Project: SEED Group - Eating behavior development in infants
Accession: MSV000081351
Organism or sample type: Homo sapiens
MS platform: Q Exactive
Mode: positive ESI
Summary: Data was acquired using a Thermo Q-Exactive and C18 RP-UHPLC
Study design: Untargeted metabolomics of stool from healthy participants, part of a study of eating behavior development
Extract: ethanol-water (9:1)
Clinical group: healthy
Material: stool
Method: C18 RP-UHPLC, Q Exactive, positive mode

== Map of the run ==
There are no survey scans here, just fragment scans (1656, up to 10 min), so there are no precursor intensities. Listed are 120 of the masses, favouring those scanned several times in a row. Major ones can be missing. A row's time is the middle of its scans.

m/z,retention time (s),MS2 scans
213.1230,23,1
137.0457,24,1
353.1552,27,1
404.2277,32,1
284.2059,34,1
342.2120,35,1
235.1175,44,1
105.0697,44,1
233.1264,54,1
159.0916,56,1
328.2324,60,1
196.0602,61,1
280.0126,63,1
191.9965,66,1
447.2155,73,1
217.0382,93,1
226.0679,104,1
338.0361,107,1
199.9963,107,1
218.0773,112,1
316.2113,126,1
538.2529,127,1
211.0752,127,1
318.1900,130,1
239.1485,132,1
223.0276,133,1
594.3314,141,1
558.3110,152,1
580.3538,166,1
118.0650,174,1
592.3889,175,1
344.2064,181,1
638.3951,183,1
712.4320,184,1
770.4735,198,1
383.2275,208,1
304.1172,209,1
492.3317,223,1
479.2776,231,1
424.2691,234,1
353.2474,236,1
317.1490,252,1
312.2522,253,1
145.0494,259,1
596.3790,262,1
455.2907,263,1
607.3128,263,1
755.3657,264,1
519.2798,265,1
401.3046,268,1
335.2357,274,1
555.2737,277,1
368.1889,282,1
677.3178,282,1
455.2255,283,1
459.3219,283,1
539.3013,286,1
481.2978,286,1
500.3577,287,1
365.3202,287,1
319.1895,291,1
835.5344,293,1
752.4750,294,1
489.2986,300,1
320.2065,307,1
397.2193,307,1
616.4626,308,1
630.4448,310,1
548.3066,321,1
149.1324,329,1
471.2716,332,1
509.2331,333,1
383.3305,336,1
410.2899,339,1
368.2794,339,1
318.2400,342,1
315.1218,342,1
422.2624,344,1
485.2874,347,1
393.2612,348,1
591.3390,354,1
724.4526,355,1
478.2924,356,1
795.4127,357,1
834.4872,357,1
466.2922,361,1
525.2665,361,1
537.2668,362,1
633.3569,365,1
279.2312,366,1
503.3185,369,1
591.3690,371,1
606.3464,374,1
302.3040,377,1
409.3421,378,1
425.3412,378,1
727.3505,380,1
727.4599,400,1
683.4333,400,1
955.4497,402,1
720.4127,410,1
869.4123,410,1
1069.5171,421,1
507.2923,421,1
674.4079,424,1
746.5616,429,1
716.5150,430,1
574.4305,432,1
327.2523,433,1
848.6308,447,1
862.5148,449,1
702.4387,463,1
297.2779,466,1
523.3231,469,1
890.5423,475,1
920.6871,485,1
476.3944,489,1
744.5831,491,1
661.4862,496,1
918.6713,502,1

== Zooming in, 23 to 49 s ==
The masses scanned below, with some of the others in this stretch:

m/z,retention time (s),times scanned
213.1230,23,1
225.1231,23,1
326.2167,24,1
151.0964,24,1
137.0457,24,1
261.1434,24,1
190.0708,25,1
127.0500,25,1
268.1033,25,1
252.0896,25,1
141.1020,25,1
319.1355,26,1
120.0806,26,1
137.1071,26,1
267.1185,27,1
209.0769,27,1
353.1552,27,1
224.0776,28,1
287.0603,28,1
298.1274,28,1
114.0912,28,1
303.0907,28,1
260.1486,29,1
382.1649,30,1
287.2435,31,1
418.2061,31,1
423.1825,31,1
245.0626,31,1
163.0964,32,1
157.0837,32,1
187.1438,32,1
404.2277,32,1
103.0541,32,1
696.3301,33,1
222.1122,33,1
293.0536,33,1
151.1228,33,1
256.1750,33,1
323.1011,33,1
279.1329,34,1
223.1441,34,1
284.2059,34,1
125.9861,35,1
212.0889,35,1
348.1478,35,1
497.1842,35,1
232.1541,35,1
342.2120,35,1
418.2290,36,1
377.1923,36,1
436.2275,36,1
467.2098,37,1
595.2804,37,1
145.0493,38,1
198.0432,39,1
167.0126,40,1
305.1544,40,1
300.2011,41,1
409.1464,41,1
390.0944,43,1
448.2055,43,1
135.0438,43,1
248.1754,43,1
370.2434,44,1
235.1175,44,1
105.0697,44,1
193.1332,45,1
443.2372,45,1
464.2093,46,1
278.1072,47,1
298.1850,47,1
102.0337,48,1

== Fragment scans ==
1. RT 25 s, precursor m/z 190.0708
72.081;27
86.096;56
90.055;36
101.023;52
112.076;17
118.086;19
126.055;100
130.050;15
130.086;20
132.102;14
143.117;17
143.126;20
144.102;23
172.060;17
The ion is C7H12NO5+. Class: Carboxylic acids and derivatives.

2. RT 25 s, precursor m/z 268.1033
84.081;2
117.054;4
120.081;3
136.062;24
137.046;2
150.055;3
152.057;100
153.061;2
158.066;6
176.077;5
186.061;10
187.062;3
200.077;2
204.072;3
C10H14N5O4+; most likely C10H13N5O4 as [M+H]+. No structure assigned.
Possible structures for C10H13N5O4 [M+H]+ (probability): 0.14 2'-Deoxyguanosine, N=c1nc(O)c2ncn(C3CC(O)C(CO)O3)c2[nH]1 | 0.86 none of these

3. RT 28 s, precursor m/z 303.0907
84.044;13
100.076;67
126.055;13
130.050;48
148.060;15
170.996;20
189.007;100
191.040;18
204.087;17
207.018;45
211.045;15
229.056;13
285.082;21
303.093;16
Mass differences fit H2O to 285.082. Low-mass fragments fit 100.076 C5H10NO+, 84.044 C4H6NO+.

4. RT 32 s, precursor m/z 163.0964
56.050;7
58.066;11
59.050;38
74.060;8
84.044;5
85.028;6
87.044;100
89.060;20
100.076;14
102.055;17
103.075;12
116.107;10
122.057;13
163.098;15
C7H15O4+; most likely C7H14O4 as [M+H]+. No structure assigned.

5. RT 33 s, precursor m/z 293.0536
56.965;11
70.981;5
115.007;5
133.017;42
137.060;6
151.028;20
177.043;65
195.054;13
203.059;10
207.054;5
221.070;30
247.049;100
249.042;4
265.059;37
Probably not a sample metabolite as such: calcium adduct ion, CaC9H17O8+.

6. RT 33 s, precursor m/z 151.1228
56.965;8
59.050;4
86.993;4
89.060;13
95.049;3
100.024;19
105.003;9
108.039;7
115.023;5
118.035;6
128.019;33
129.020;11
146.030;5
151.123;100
Best ion formula, uncertain: C9H15N2+. A better scan would help confirm this.

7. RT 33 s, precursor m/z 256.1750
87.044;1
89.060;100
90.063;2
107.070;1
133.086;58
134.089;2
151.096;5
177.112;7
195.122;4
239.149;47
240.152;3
Mass differences fit NH3 to 239.149. Likely pentaethylene glycol, OCCOCCOCCOCCOCCO or a close isomer (C10H22O6, [M+NH4]+). Class: Organooxygen compounds.
Possible structures for C10H22O6 [M+NH4]+ (probability): 0.46 pentaethylene glycol, OCCOCCOCCOCCOCCO | 0.54 none of these

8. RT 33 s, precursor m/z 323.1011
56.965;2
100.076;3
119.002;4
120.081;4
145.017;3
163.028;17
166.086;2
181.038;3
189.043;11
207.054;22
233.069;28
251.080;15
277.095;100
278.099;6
Likely metal adduct ion.

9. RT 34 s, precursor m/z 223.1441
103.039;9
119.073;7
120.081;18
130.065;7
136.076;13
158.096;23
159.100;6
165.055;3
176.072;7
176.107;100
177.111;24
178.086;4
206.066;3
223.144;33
The ion is C12H19N2O2+.

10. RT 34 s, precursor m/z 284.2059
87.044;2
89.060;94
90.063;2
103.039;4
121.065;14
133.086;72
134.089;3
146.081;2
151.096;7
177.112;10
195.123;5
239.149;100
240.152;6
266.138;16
Mass differences fit C2H7N to 239.149. C12H30NO6+; most likely C12H26O6 as [M+NH4]+. No structure assigned. Class: Organooxygen compounds. A better scan would help confirm this.
Possible structures for C12H26O6 [M+NH4]+ (probability): 0.44 3,6,9,12,15-Pentaoxaheptadecan-1-ol, CCOCCOCCOCCOCCOCCO | 0.56 none of these

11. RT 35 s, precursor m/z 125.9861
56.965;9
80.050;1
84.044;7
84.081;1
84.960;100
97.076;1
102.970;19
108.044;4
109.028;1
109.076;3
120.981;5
Probably not a sample metabolite as such: calcium adduct ion, CaC3H4NO2+.

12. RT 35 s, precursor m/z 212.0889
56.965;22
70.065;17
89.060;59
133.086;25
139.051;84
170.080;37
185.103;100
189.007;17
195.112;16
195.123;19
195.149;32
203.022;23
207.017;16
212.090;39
Mass differences fit C2H2O to 170.080. Best ion formula, uncertain: C8H15NNaO4+. A better scan would help confirm this. Much of the strong signal is not assigned to this ion.

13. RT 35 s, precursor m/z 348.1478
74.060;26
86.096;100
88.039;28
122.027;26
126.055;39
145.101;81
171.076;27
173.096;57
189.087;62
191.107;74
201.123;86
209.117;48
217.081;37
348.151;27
Low-mass fragments fit 145.101 C11H13+, 126.055 C6H8NO2+, 88.039 C3H6NO2+, 86.096 C5H12N+, 74.060 C3H8NO+.

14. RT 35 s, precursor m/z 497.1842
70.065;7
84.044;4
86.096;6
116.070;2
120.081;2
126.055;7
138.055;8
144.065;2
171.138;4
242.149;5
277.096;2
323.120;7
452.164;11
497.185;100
Mass differences fit CH3NO to 452.164. Low-mass fragments fit 138.055 C7H8NO2+, 126.055 C6H8NO2+, 86.096 C5H12N+, 84.044 C4H6NO+, 70.065 C4H8N+. Tentative formulas, best first: C25H29N4O5S+ 0.28; C19H30N4NaO10+ 0.18.

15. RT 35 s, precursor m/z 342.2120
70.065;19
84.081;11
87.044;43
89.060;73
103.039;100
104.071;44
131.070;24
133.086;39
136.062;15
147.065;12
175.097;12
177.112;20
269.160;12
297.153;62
Elutes with scan 4, and together they fit one molecule, C7H14O4, as [M+H]+ there and [2M+NH4]+ here. That would make the ion C14H32NO8+.

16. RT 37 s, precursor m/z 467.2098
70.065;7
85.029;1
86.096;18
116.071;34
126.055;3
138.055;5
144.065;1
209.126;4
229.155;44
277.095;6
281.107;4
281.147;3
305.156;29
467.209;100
Mass differences fit C6H10O5 to 305.156. Low-mass fragments fit 138.055 C7H8NO2+, 116.071 C5H10NO2+, 86.096 C5H12N+, 70.065 C4H8N+.

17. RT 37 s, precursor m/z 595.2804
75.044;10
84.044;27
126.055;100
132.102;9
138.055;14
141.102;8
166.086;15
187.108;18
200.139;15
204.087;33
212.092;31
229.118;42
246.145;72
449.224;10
C24H43N4O13+; most likely C24H42N4O13 as [M+H]+. No structure assigned.

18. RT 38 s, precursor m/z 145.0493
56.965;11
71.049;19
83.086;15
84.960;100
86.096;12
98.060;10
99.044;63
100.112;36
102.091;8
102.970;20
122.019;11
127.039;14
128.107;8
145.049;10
Mass differences fit H2O to 127.039, CH2O2 to 99.044, C2H2O3 to 71.049. Low-mass fragments fit 127.039 C6H7O3+, 99.044 C5H7O2+, 71.049 C4H7O+.

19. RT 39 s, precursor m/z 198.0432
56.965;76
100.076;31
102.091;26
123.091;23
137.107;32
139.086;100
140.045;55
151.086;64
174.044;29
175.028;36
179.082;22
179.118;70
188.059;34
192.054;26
Probably not a sample metabolite as such: calcium adduct ion, CaC7H12NO3+. A better scan would help confirm this.

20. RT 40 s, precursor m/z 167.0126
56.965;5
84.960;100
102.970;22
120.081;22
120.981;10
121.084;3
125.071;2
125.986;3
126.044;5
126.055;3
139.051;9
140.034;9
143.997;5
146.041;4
Probably not a sample metabolite as such: calcium adduct ion, CaC5H7N2O2+.

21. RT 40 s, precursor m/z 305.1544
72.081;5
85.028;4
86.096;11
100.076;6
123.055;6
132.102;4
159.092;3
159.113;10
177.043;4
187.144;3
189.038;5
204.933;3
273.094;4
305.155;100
Low-mass fragments fit 159.113 C7H15N2O2+, 132.102 C6H14NO2+, 100.076 C5H10NO+, 86.096 C5H12N+, 72.081 C4H10N+.

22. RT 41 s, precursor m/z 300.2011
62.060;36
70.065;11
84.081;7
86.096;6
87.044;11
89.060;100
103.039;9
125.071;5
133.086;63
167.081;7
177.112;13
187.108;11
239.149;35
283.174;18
Mass differences fit NH3 to 283.174. Best ion formula, uncertain: C12H30NO7+.

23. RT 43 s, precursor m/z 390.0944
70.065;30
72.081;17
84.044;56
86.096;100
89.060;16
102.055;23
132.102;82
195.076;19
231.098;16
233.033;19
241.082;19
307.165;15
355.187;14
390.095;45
Low-mass fragments fit 132.102 C6H14NO2+, 102.055 C4H8NO2+, 86.096 C5H12N+, 84.044 C4H6NO+, 70.065 C4H8N+.

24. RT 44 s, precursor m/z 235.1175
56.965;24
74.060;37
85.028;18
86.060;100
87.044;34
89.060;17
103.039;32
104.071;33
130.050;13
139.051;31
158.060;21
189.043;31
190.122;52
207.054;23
Mass differences fit C6H10O4 to 89.060. Low-mass fragments fit 104.071 C4H10NO2+, 103.039 C4H7O3+, 87.044 C4H7O2+, 86.060 C4H8NO+, 74.060 C3H8NO+.

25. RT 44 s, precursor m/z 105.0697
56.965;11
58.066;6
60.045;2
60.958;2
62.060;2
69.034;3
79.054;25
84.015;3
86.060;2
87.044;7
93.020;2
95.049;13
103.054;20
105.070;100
The ion is C8H9+.

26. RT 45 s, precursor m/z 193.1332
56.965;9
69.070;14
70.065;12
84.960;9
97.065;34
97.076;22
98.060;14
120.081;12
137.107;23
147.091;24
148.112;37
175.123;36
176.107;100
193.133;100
The ion is C11H17N2O+.

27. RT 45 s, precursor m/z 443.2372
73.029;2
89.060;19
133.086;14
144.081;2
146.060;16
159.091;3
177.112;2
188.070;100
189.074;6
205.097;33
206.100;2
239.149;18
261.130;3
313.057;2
Low-mass fragments fit 89.060 C4H9O2+.

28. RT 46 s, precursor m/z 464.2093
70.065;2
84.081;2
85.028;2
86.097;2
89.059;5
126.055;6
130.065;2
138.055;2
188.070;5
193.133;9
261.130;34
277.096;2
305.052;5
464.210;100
Mass differences fit C8H13NO5 to 261.130. Low-mass fragments fit 138.055 C7H8NO2+, 130.065 C9H8N+, 126.055 C6H8NO2+, 89.059 C4H9O2+, 70.065 C4H8N+.

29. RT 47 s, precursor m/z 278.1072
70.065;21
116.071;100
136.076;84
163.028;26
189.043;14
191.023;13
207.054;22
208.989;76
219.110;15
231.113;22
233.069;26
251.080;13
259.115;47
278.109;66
Low-mass fragments fit 136.076 C8H10NO+, 116.071 C5H10NO2+, 70.065 C4H8N+.

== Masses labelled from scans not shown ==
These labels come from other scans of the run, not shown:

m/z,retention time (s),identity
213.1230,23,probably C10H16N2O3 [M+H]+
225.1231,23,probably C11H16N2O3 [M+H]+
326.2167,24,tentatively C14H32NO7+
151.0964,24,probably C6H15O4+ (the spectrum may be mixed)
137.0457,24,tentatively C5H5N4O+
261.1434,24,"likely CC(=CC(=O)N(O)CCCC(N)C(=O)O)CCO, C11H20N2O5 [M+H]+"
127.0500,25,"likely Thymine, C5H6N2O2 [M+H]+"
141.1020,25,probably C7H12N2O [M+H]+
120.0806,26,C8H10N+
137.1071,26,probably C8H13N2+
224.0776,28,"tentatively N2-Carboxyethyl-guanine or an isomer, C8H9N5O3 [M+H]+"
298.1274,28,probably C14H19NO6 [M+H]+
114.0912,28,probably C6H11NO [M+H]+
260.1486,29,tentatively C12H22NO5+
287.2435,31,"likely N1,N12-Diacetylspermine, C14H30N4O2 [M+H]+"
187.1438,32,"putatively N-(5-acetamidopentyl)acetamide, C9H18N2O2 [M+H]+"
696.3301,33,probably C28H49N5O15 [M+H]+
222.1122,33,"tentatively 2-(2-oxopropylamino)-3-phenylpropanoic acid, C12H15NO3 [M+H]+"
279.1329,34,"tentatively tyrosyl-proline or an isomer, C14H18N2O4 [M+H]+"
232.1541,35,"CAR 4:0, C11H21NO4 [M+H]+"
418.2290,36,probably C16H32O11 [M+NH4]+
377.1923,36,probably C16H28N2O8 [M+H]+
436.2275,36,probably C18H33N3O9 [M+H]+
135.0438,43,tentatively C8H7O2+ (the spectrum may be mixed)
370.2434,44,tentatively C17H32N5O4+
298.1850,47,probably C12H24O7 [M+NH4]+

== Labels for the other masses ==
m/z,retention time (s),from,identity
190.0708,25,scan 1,C7H12NO5+
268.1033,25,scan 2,probably C10H13N5O4 [M+H]+
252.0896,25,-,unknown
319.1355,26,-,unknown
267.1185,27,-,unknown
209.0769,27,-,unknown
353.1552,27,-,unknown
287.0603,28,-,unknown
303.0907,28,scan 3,unknown
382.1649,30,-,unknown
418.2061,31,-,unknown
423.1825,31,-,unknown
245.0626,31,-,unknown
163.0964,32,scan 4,probably C7H14O4 [M+H]+
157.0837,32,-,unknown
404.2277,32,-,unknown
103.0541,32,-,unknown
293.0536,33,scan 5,probably a calcium adduct ion
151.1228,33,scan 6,tentatively C9H15N2+
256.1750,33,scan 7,"likely pentaethylene glycol or an isomer, C10H22O6 [M+NH4]+, usually a lab contaminant"
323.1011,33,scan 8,probably a metal adduct ion
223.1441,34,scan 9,C12H19N2O2+
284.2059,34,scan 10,probably C12H26O6 [M+NH4]+
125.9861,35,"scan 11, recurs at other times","probably a calcium adduct ion (perhaps background, or a peak's tail)"
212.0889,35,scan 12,tentatively C8H15NNaO4+ (the spectrum may be mixed)
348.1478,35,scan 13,unknown
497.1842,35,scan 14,unknown
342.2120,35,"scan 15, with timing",probably [2M+NH4]+ of the molecule that gives 163.0964 (C7H14O4)
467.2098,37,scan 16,unknown
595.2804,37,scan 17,probably C24H42N4O13 [M+H]+
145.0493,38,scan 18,unknown
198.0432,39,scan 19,probably a calcium adduct ion
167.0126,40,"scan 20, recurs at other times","probably a calcium adduct ion (perhaps background, or a peak's tail)"
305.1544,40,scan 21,unknown
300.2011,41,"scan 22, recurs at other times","tentatively C12H30NO7+ (perhaps background, or a peak's tail)"
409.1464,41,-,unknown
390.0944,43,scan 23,unknown
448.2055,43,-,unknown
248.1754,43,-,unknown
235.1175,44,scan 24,unknown
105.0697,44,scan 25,probably C8H9+
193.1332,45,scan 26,C11H17N2O+
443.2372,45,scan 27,unknown
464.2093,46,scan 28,unknown
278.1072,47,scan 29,unknown
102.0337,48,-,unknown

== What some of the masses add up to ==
- At 32 s, 2 masses probably come from one molecule, C7H14O4: 163.0964 [M+H]+ and 342.2120 [2M+NH4]+.